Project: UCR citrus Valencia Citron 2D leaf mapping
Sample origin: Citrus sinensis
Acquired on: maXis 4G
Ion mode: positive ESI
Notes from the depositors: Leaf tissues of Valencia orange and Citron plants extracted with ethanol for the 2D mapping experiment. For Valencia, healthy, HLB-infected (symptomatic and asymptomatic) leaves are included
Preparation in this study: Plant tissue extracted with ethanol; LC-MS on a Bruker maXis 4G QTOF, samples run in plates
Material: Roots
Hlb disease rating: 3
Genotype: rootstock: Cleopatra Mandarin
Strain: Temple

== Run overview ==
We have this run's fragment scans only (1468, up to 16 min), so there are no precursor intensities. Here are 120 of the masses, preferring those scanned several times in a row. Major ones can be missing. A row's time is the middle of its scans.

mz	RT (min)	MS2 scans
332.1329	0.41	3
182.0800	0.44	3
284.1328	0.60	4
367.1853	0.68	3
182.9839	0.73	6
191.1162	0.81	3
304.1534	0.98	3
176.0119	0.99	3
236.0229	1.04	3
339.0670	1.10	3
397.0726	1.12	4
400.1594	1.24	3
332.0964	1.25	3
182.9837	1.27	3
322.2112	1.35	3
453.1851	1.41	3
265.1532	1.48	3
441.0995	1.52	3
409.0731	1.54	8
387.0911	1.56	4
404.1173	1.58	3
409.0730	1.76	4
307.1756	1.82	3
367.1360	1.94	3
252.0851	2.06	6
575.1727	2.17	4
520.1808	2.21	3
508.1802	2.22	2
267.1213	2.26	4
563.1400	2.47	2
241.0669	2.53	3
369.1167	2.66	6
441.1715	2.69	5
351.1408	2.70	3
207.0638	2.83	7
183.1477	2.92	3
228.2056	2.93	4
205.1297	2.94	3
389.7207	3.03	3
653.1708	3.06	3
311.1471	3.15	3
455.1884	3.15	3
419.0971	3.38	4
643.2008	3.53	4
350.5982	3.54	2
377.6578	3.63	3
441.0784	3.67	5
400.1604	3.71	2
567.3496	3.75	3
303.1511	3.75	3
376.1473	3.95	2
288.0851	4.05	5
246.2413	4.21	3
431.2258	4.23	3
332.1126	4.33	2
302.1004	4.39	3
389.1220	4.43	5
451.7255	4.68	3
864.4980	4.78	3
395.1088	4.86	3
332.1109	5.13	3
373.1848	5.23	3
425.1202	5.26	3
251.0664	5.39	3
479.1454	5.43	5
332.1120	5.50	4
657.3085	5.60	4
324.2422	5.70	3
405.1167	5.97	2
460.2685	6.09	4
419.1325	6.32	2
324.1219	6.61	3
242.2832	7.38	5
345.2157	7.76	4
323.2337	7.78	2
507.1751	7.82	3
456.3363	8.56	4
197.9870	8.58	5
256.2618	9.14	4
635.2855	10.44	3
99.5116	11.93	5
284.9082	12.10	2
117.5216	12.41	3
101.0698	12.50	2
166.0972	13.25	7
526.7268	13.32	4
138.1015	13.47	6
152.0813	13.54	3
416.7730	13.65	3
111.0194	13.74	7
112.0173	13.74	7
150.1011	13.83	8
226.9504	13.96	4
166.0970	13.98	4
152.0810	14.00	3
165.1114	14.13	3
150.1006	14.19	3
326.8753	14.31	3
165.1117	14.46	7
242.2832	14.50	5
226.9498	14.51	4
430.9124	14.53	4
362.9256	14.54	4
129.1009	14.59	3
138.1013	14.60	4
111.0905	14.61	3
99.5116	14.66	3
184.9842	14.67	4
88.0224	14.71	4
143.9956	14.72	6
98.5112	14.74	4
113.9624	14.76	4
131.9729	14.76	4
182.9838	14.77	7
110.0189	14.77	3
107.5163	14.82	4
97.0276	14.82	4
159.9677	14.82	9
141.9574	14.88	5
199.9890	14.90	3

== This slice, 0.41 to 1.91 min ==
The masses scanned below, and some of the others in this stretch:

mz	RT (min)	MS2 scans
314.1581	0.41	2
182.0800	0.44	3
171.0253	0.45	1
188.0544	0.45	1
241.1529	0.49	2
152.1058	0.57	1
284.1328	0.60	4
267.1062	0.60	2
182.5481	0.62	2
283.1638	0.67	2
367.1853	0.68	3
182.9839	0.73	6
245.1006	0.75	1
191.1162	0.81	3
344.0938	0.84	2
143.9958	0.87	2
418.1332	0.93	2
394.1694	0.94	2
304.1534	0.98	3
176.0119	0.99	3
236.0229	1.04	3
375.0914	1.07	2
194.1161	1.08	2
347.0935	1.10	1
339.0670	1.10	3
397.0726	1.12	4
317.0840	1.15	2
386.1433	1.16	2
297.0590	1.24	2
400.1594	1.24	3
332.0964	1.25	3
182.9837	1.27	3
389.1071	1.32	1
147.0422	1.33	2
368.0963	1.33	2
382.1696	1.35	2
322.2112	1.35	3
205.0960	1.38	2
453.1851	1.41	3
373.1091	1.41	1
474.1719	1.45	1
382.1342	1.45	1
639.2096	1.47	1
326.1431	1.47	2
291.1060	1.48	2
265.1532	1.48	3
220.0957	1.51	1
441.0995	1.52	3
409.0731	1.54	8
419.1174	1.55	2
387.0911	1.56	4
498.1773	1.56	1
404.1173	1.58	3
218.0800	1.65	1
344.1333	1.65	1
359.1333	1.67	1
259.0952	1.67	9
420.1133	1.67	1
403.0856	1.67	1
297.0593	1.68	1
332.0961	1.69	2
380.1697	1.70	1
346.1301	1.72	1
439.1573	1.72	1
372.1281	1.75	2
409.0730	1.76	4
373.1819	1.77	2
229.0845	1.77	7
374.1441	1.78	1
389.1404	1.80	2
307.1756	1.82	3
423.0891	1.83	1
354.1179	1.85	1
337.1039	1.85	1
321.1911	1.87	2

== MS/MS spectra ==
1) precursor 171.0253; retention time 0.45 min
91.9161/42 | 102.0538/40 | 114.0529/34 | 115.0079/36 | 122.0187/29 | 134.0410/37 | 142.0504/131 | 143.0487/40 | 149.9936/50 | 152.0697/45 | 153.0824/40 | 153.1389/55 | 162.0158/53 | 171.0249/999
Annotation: No confident formula. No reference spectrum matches.

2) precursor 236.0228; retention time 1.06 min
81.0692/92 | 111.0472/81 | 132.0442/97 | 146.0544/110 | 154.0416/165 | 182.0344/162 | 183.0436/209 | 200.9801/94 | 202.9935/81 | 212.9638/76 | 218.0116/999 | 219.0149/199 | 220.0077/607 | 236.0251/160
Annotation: Precursor loses H2O to 218.0116. By mass alone: 81.0692 C6H9+. No confident formula. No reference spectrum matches.

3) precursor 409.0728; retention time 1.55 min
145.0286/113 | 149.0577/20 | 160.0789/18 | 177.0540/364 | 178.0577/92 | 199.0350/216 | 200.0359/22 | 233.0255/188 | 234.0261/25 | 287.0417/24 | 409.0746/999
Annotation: [M+Na]+ of C16H18O11, probably O-Feruloylgalactaric acid, COc1cc(C=CC(=O)OC(C(=O)O)C(O)C(O)C(O)C(=O)O)ccc1O. Confidence 0.83.
Fragment ions: m/z 145.0286 C9H5O2+; m/z 149.0577 C9H9O2+ from *C=Cc1ccc(O)c(OC)c1; m/z 177.0540 C10H9O3+ feruloyl acylium; m/z 199.0350 C10H8NaO3+; m/z 409.0746 C16H18NaO11+ precursor
Candidates for C16H18O11 [M+Na]+, with the chance of each: O-Feruloylgalactaric acid, COc1cc(C=CC(=O)OC(C(=O)O)C(O)C(O)C(O)C(=O)O)ccc1O 0.83; something else 0.17

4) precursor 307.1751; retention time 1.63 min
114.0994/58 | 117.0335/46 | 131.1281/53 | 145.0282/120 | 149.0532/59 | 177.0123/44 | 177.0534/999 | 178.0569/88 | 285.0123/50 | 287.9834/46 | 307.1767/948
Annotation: [M+H]+ of C15H22N4O3; a weak lead is Feruloyl agmatine, COc1cc(C=CC(=O)NCCCCNC(=N)N)ccc1O or something close to it. Confidence 0.58. Class: Cinnamic acids and derivatives.
Fragment ions: m/z 117.0335 C8H5O+ (loss of C7H18N4O2); m/z 131.1281 C5H15N4+ (loss of C10H8O3); m/z 145.0282 C9H5O2+ (loss of C6H18N4O); m/z 177.0534 C10H9O3+ (loss of C5H14N4); m/z 307.1767 C15H23N4O3+ precursor
Candidates for C15H22N4O3 [M+H]+, with the chance of each: Feruloyl agmatine, COc1cc(C=CC(=O)NCCCCNC(=N)N)ccc1O 0.43; something else 0.57

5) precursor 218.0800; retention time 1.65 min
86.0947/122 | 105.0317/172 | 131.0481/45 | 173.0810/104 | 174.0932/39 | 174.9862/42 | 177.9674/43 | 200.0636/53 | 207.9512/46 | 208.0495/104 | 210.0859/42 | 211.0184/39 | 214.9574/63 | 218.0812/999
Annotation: Composition C12H12NO3+; not identified further. A better scan would help confirm this.

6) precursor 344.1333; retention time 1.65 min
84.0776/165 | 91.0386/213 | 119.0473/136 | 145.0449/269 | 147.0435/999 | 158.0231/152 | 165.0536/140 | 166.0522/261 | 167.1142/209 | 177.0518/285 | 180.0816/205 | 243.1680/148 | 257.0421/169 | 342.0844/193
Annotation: Composition C15H22NO8+; not identified further. A better scan would help confirm this.

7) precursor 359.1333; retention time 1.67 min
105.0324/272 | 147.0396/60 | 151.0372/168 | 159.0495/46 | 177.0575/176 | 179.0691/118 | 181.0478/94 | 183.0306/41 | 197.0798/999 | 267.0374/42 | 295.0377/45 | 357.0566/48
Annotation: Likely formula C16H22O9 ([M+H]+, ion C16H23O9+). Confidence 0.90.
Fragment ions: m/z 105.0324 C7H5O+; m/z 151.0372 C8H7O3+; m/z 179.0691 C10H11O3+ (loss of C6H12O6); m/z 181.0478 C9H9O4+ (loss of C7H14O5); m/z 197.0798 C10H13O4+ (loss of C6H10O5)
Candidates, with the chance of each: sweroside, C=CC1C(OC2OC(CO)C(O)C(O)C2O)OC=C2C(=O)OCCC21 as [M+H]+ 0.09; loganic acid, CC1C(O)CC2C(C(=O)O)=COC(OC3OC(CO)C(O)C(O)C3O)C21 as [M+H-H2O]+ 0.04; something else 0.87

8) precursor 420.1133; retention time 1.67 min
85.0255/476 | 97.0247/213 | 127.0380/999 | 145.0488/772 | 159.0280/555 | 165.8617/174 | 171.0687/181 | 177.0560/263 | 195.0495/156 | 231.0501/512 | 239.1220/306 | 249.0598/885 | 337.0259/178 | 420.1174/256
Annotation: Ion formula probably C16H22NO12+. A better scan would help confirm this. Confidence 0.79.
Fragment ions: m/z 127.0380 C6H7O3+; m/z 145.0488 C6H9O4+; m/z 159.0280 C6H7O5+; m/z 195.0495 C6H11O7+; m/z 249.0598 C9H13O8+ (loss of C7H9NO4)

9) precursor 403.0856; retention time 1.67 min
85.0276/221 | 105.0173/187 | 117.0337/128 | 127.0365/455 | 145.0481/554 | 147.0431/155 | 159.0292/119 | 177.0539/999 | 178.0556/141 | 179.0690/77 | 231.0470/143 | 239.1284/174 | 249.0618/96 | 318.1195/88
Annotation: Likely formula C16H18O12 ([M+H]+, ion C16H19O12+). Confidence 0.90.
Fragment ions: m/z 85.0276 C4H5O2+; m/z 105.0173 C3H5O4+; m/z 117.0337 C8H5O+; m/z 127.0365 C6H7O3+; m/z 145.0481 C6H9O4+; m/z 147.0431 C9H7O2+; m/z 177.0539 C10H9O3+; m/z 179.0690 C10H11O3+; m/z 231.0470 C9H11O7+ (loss of C7H8O5)

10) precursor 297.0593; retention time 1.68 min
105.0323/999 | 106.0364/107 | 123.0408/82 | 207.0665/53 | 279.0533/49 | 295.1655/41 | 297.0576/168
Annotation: Ion formula probably C13H13O8+. A better scan would help confirm this. Confidence 0.73.
Fragment ions: m/z 105.0323 C7H5O+ (loss of C6H8O7); m/z 297.0576 C13H13O8+ precursor
Candidates for C13H12O8 [M+H]+, with the chance of each: 2-(2-benzoyloxy-2-oxoethyl)-2-hydroxybutanedioic acid, O=C(O)CC(O)(CC(=O)OC(=O)c1ccccc1)C(=O)O 0.07; 2-benzoyloxypropane-1,2,3-tricarboxylic acid, O=C(O)CC(CC(=O)O)(OC(=O)c1ccccc1)C(=O)O 0.05; something else 0.88

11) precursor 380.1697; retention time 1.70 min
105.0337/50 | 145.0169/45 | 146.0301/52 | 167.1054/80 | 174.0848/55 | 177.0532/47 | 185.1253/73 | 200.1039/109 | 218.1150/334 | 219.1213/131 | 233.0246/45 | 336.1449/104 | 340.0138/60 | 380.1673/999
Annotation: Ion formula probably C19H26NO7+. A better scan would help confirm this. Confidence 0.82.
Fragment ions: m/z 105.0337 C7H5O+; m/z 167.1054 C10H15O2+; m/z 177.0532 C10H9O3+; m/z 200.1039 C13H14NO+ (loss of C6H12O6); m/z 218.1150 C13H16NO2+ (loss of C6H10O5); m/z 380.1673 C19H26NO7+ precursor

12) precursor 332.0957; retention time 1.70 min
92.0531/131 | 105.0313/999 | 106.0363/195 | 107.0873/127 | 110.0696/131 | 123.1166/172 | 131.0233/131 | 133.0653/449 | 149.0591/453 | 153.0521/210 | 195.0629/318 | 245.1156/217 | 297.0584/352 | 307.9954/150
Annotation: Likely formula C13H14O9 ([M+NH4]+, ion C13H18NO9+). A better scan would help confirm this. Confidence 0.93.
Fragment ions: m/z 105.0313 C7H5O+; m/z 123.1166 C9H15+; m/z 149.0591 C9H9O2+ (loss of C4H9NO7); m/z 153.0521 C8H9O3+ (loss of C5H9NO6); m/z 195.0629 C10H11O4+ (loss of C3H7NO5); m/z 297.0584 C13H13O8+ (loss of H2O + NH3)
Candidates for C13H14O9 [M+NH4]+, with the chance of each: 2-benzoyloxy-3,4,5-trihydroxyhexanedioic acid, O=C(OC(C(=O)O)C(O)C(O)C(O)C(=O)O)c1ccccc1 0.45; O=C(OC(C(O)C(=O)O)C(O)C(O)C(=O)O)c1ccccc1 (in silico) 0.04; something else 0.51

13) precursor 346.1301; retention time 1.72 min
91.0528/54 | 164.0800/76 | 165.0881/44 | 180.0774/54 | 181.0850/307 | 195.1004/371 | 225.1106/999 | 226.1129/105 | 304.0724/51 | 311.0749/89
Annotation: Ion formula probably C15H24NO6S+. Confidence 0.61.
Fragment ions: m/z 91.0528 C7H7+; m/z 165.0881 C10H13O2+ (loss of C5H11NO4S); m/z 181.0850 C10H13O3+ (loss of C5H11NO3S); m/z 195.1004 C11H15O3+ (loss of C4H9NO3S); m/z 225.1106 C12H17O4+ (loss of C3H7NO2S)

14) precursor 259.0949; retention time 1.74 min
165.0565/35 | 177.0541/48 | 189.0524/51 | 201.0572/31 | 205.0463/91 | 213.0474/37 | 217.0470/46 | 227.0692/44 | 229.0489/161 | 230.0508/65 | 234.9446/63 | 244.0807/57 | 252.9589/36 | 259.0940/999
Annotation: Precursor loses C3H6 to 217.0470. No confident formula. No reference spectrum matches.

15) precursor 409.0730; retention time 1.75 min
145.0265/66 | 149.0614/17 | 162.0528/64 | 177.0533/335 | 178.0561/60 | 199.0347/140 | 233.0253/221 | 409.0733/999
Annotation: [M+Na]+ of C16H18O11, probably O-Feruloylgalactaric acid, COc1cc(C=CC(=O)OC(C(=O)O)C(O)C(O)C(O)C(=O)O)ccc1O. Confidence 0.85. Class: Organooxygen compounds.
Fragment ions: m/z 145.0265 C9H5O2+; m/z 177.0533 C10H9O3+ feruloyl acylium; m/z 199.0347 C10H8NaO3+; m/z 409.0733 C16H18NaO11+ precursor
Candidates for C16H18O11 [M+Na]+, with the chance of each: O-Feruloylgalactaric acid, COc1cc(C=CC(=O)OC(C(=O)O)C(O)C(O)C(O)C(=O)O)ccc1O 0.85; something else 0.15

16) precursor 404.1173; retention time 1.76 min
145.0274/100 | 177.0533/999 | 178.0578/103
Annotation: This mass peaks at the same time as that of scan 3, and together they fit one molecule, C16H18O11, as [M+Na]+ there and [M+NH4]+ here. [M+NH4]+ of C16H18O11, probably O-Feruloylgalactaric acid, COc1cc(C=CC(=O)OC(C(=O)O)C(O)C(O)C(O)C(=O)O)ccc1O. Confidence 0.82. Class: Organooxygen compounds.
Fragment ions: m/z 145.0274 C9H5O2+; m/z 177.0533 C10H9O3+ feruloyl acylium
Candidates for C16H18O11 [M+NH4]+, with the chance of each: O-Feruloylgalactaric acid, COc1cc(C=CC(=O)OC(C(=O)O)C(O)C(O)C(O)C(=O)O)ccc1O 0.82; something else 0.18

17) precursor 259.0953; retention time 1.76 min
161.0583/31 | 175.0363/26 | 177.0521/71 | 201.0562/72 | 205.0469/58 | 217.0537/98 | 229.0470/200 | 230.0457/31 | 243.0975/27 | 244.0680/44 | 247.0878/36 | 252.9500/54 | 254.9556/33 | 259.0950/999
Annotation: Composition C15H15O4+; not identified further. A better scan would help confirm this.

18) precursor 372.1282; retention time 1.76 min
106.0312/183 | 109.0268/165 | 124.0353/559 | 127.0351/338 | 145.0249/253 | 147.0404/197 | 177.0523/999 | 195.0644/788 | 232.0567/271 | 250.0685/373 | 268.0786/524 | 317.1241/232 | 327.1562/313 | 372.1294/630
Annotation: Ion formula probably C16H22NO9+. Confidence 0.54.
Fragment ions: m/z 109.0268 C6H5O2+; m/z 177.0523 C10H9O3+ (loss of C6H13NO6); m/z 195.0644 C10H11O4+ (loss of C6H11NO5); m/z 250.0685 C12H12NO5+ (loss of C4H10O4); m/z 268.0786 C12H14NO6+ (loss of C4H8O3); m/z 372.1294 C16H22NO9+ precursor

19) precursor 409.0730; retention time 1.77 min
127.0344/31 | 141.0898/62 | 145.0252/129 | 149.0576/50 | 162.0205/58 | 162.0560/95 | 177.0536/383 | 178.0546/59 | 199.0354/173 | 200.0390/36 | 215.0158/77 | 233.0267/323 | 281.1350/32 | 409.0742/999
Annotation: [M+Na]+ of C16H18O11, probably O-Feruloylgalactaric acid, COc1cc(C=CC(=O)OC(C(=O)O)C(O)C(O)C(O)C(=O)O)ccc1O. Confidence 0.80.
Fragment ions: m/z 127.0344 C4H8NaO3+; m/z 141.0898 C8H13O2+; m/z 145.0252 C7H6NaO2+; m/z 149.0576 C9H9O2+ from *C=Cc1ccc(O)c(OC)c1; m/z 177.0536 C10H9O3+ feruloyl acylium; m/z 199.0354 C10H8NaO3+; m/z 409.0742 C16H18NaO11+ precursor
Candidates for C16H18O11 [M+Na]+, with the chance of each: O-Feruloylgalactaric acid, COc1cc(C=CC(=O)OC(C(=O)O)C(O)C(O)C(O)C(=O)O)ccc1O 0.80; something else 0.20

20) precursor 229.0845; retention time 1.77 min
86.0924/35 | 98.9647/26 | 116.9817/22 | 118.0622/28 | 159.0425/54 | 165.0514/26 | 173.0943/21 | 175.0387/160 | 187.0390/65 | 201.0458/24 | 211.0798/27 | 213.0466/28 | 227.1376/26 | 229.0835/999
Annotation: Ion formula probably C14H13O3+. Confidence 0.57.
Fragment ions: m/z 159.0425 C10H7O2+ (loss of C4H6O); m/z 173.0943 C12H13O+ (loss of C2O2); m/z 175.0387 C10H7O3+ (loss of C4H6); m/z 187.0390 C11H7O3+ (loss of C3H6); m/z 229.0835 C14H13O3+ precursor

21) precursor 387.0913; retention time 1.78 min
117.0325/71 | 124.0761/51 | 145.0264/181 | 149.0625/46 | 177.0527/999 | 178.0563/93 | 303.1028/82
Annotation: This mass peaks at the same time as that of scan 3, and together they fit one molecule, C16H18O11, as [M+Na]+ there and [M+H]+ here. So this ion is probably C16H19O11+.
Fragment ions: m/z 117.0325 C8H5O+; m/z 145.0264 C9H5O2+; m/z 177.0527 C10H9O3+; m/z 303.1028 C13H19O8+ (loss of C3O3)

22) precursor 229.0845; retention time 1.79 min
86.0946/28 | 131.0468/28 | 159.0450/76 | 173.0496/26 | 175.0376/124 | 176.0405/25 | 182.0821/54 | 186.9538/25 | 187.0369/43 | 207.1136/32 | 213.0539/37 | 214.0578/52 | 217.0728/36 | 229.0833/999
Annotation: Precursor loses C3H6 to 187.0369. By mass alone: 86.0946 C5H12N+. No confident formula. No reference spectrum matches.

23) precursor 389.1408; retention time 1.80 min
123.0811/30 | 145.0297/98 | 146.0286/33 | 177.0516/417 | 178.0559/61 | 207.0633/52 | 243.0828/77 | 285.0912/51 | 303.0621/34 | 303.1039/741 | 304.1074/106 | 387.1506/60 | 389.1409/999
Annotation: Ion formula probably C15H26NaO10+. Another ion of the same compound would help confirm this. Confidence 0.79.
Fragment ions: m/z 207.0633 C11H11O4+; m/z 243.0828 C9H16NaO6+ (loss of C6H10O4); m/z 285.0912 C11H18NaO7+ (loss of C4H8O3); m/z 389.1409 C15H26NaO10+ precursor

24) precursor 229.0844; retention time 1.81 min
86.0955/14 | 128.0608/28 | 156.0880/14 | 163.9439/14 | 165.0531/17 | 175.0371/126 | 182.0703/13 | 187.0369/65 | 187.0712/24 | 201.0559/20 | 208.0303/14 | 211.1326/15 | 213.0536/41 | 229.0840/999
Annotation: Precursor loses C2H2O to 187.0712, C3H6 to 187.0369. By mass alone: 86.0955 C5H12N+. No confident formula. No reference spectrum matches.

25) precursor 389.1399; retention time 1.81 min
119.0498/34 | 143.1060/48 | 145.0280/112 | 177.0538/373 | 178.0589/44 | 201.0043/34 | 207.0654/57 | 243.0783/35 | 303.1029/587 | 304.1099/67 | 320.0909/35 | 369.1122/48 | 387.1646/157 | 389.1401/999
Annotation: Likely formula C15H26O10 ([M+Na]+, ion C15H26NaO10+). A better scan would help confirm this. Confidence 0.73.
Fragment ions: m/z 143.1060 C8H15O2+; m/z 145.0280 C9H5O2+; m/z 177.0538 C10H9O3+; m/z 207.0654 C11H11O4+; m/z 389.1401 C15H26NaO10+ precursor

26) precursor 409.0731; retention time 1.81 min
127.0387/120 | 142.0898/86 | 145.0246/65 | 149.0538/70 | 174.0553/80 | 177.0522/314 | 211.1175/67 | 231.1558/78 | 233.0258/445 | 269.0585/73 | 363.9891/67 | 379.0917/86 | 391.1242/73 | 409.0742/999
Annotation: [M+Na]+ of C16H18O11, probably O-Feruloylgalactaric acid, COc1cc(C=CC(=O)OC(C(=O)O)C(O)C(O)C(O)C(=O)O)ccc1O. Confidence 0.80. Class: Organooxygen compounds. A better scan would help confirm this.
Fragment ions: m/z 127.0387 C6H7O3+; m/z 145.0246 C7H6NaO2+; m/z 269.0585 C10H14NaO7+ (loss of C6H4O4); m/z 409.0742 C16H18NaO11+ precursor
Candidates for C16H18O11 [M+Na]+, with the chance of each: O-Feruloylgalactaric acid, COc1cc(C=CC(=O)OC(C(=O)O)C(O)C(O)C(O)C(=O)O)ccc1O 0.80; something else 0.20

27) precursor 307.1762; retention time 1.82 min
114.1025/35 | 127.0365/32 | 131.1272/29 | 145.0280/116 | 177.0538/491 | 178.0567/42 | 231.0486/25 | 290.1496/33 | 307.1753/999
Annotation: [M+H]+ of C15H22N4O3, probably Feruloyl agmatine, COc1cc(C=CC(=O)NCCCCNC(=N)N)ccc1O. Confidence 0.76.
Fragment ions: m/z 114.1025 C5H12N3+ from *CCCCNC(=N)N; m/z 131.1272 C5H15N4+ from *NCCCCNC(=N)N; m/z 145.0280 C9H5O2+ (loss of C6H18N4O); m/z 177.0538 C10H9O3+ feruloyl acylium; m/z 290.1496 C15H20N3O3+ (loss of NH3); m/z 307.1753 C15H23N4O3+ precursor
Candidates for C15H22N4O3 [M+H]+, with the chance of each: Feruloyl agmatine, COc1cc(C=CC(=O)NCCCCNC(=N)N)ccc1O 0.76; something else 0.24

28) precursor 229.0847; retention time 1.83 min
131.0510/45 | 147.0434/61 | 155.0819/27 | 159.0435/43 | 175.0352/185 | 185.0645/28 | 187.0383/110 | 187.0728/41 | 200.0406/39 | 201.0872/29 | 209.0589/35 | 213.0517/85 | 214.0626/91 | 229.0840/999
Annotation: Ion formula probably C14H13O3+.

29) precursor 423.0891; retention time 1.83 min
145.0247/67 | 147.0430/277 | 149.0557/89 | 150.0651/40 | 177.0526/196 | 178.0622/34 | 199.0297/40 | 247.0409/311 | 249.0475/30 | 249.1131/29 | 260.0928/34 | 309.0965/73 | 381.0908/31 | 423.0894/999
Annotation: Ion formula probably C17H20NaO11+. Confidence 0.59.
Fragment ions: m/z 145.0247 C7H6NaO2+; m/z 147.0430 C9H7O2+; m/z 149.0557 C7H10NaO2+; m/z 177.0526 C10H9O3+; m/z 309.0965 C15H17O7+ (loss of C2H3NaO4); m/z 423.0894 C17H20NaO11+ precursor
Candidates for C17H20O11 [M+Na]+, with the chance of each: COc1cc(C=CC(=O)OC(C(=O)O)C(O)C(OC)C(O)C(=O)O)ccc1O 0.33; something else 0.67

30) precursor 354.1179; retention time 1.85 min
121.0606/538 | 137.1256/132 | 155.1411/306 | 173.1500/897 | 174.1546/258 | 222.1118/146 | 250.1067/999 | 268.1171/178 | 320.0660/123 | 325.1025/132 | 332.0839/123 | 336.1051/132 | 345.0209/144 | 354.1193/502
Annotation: Precursor loses H2O to 336.1051, C3H2O3 to 268.1171. No confident formula. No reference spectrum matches.

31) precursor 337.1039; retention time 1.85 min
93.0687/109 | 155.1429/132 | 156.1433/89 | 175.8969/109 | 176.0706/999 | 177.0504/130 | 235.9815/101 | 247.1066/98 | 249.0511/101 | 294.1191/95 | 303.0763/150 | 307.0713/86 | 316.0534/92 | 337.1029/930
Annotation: Ion formula probably C18H18NaO5+. A better scan would help confirm this. Much of the strong signal is not assigned to this ion.

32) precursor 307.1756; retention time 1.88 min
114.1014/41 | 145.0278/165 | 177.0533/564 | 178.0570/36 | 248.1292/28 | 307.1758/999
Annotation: [M+H]+ of C15H22N4O3, probably Feruloyl agmatine, COc1cc(C=CC(=O)NCCCCNC(=N)N)ccc1O. Confidence 0.76. Class: Cinnamic acids and derivatives.
Fragment ions: m/z 114.1014 C5H12N3+ from *CCCCNC(=N)N; m/z 145.0278 C9H5O2+ (loss of C6H18N4O); m/z 177.0533 C10H9O3+ feruloyl acylium; m/z 307.1758 C15H23N4O3+ precursor
Candidates for C15H22N4O3 [M+H]+, with the chance of each: Feruloyl agmatine, COc1cc(C=CC(=O)NCCCCNC(=N)N)ccc1O 0.76; something else 0.24

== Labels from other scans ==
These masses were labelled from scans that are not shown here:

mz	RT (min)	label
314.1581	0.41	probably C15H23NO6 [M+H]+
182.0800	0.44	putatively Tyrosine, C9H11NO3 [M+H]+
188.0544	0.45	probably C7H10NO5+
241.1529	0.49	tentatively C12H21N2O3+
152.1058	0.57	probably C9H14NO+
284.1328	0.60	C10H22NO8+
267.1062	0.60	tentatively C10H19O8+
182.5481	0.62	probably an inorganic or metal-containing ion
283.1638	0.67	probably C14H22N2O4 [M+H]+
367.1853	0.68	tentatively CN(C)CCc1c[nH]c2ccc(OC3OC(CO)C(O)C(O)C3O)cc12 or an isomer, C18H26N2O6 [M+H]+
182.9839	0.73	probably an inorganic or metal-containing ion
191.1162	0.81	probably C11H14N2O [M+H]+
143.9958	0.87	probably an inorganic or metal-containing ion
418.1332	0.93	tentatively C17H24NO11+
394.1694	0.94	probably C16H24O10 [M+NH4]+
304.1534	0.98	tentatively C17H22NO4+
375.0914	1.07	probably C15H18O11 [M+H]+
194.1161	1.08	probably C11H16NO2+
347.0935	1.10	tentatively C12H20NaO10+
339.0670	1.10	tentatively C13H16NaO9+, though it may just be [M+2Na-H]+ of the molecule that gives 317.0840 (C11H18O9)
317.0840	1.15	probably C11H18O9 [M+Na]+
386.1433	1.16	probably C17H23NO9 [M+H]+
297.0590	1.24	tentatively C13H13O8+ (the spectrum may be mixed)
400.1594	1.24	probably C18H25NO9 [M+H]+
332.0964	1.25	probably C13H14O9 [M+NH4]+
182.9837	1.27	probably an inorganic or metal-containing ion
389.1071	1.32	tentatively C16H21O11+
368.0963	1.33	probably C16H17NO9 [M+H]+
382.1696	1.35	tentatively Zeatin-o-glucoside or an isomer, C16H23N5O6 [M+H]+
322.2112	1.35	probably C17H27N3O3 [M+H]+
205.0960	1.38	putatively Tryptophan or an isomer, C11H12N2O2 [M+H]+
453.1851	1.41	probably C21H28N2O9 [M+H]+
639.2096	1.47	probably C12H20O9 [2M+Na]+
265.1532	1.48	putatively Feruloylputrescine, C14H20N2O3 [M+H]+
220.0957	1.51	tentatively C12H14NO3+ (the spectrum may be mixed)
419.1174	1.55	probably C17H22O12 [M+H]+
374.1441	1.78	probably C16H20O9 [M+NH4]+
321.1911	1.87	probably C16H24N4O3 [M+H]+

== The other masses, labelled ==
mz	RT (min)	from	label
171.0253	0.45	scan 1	no label
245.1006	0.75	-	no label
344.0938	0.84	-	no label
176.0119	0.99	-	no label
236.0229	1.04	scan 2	no label
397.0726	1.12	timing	probably [M+Na]+ of the molecule that gives 375.0914 (C15H18O11)
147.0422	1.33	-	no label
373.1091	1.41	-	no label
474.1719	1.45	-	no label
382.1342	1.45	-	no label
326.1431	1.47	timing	probably [M+NH4]+ of the molecule that gives 639.2096 (C12H20O9)
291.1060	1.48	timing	probably [M+H-H2O]+ of the molecule that gives 639.2096 (C12H20O9)
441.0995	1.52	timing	probably [M+Na]+ of the molecule that gives 419.1174 (C17H22O12)
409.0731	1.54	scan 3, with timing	probably [M+Na]+ of the molecule that gives 404.1173 (likely O-Feruloylgalactaric acid)
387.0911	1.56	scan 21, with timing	probably [M+H]+ of the molecule that gives 404.1173 (likely O-Feruloylgalactaric acid)
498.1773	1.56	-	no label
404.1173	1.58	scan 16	likely O-Feruloylgalactaric acid, C16H18O11 [M+NH4]+
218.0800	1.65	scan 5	probably C12H12NO3+
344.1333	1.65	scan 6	probably C15H22NO8+
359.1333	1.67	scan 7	probably C16H22O9 [M+H]+
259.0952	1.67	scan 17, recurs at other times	probably C15H15O4+ (perhaps background, or a peak's tail)
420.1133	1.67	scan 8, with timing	probably [M+NH4]+ of the molecule that gives 403.0856 (C16H18O12)
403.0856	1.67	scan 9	probably C16H18O12 [M+H]+
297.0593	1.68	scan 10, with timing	probably [M+H-H2O]+ of the molecule that gives 332.0961 (C13H14O9)
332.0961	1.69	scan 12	probably C13H14O9 [M+NH4]+
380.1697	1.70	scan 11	tentatively C19H26NO7+
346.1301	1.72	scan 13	tentatively C15H24NO6S+
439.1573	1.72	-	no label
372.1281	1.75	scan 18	tentatively C16H22NO9+
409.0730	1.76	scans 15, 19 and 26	likely O-Feruloylgalactaric acid, C16H18O11 [M+Na]+
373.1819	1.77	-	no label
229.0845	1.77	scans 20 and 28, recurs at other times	tentatively C14H13O3+ (perhaps background, or a peak's tail)
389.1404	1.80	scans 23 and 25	probably C15H26O10 [M+Na]+
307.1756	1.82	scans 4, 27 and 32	likely Feruloyl agmatine, C15H22N4O3 [M+H]+
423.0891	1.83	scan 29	tentatively C17H20NaO11+
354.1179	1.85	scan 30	no label
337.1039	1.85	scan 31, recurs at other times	tentatively C18H18NaO5+ (the spectrum may be mixed) (perhaps background, or a peak's tail)

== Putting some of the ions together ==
- At 1.07 min, 2 masses probably come from one molecule, C15H18O11: 375.0914 [M+H]+ and 397.0726 [M+Na]+.
- At 1.47 min, 3 masses probably come from one molecule, C12H20O9: 639.2096 [2M+Na]+, 326.1431 [M+NH4]+ and 291.1060 [M+H-H2O]+.
- At 1.55 min, 2 masses probably come from one molecule, C17H22O12: 419.1174 [M+H]+ and 441.0995 [M+Na]+.
- At 1.58 min, 3 masses probably come from one molecule, likely O-Feruloylgalactaric acid (C16H18O11): 404.1173 [M+NH4]+, 387.0911 [M+H]+ and 409.0731 [M+Na]+.
- At 1.67 min, 2 masses probably come from one molecule, C16H18O12: 403.0856 [M+H]+ and 420.1133 [M+NH4]+.
- At 1.69 min, 2 masses probably come from one molecule, C13H14O9: 332.0961 [M+NH4]+ and 297.0593 [M+H-H2O]+.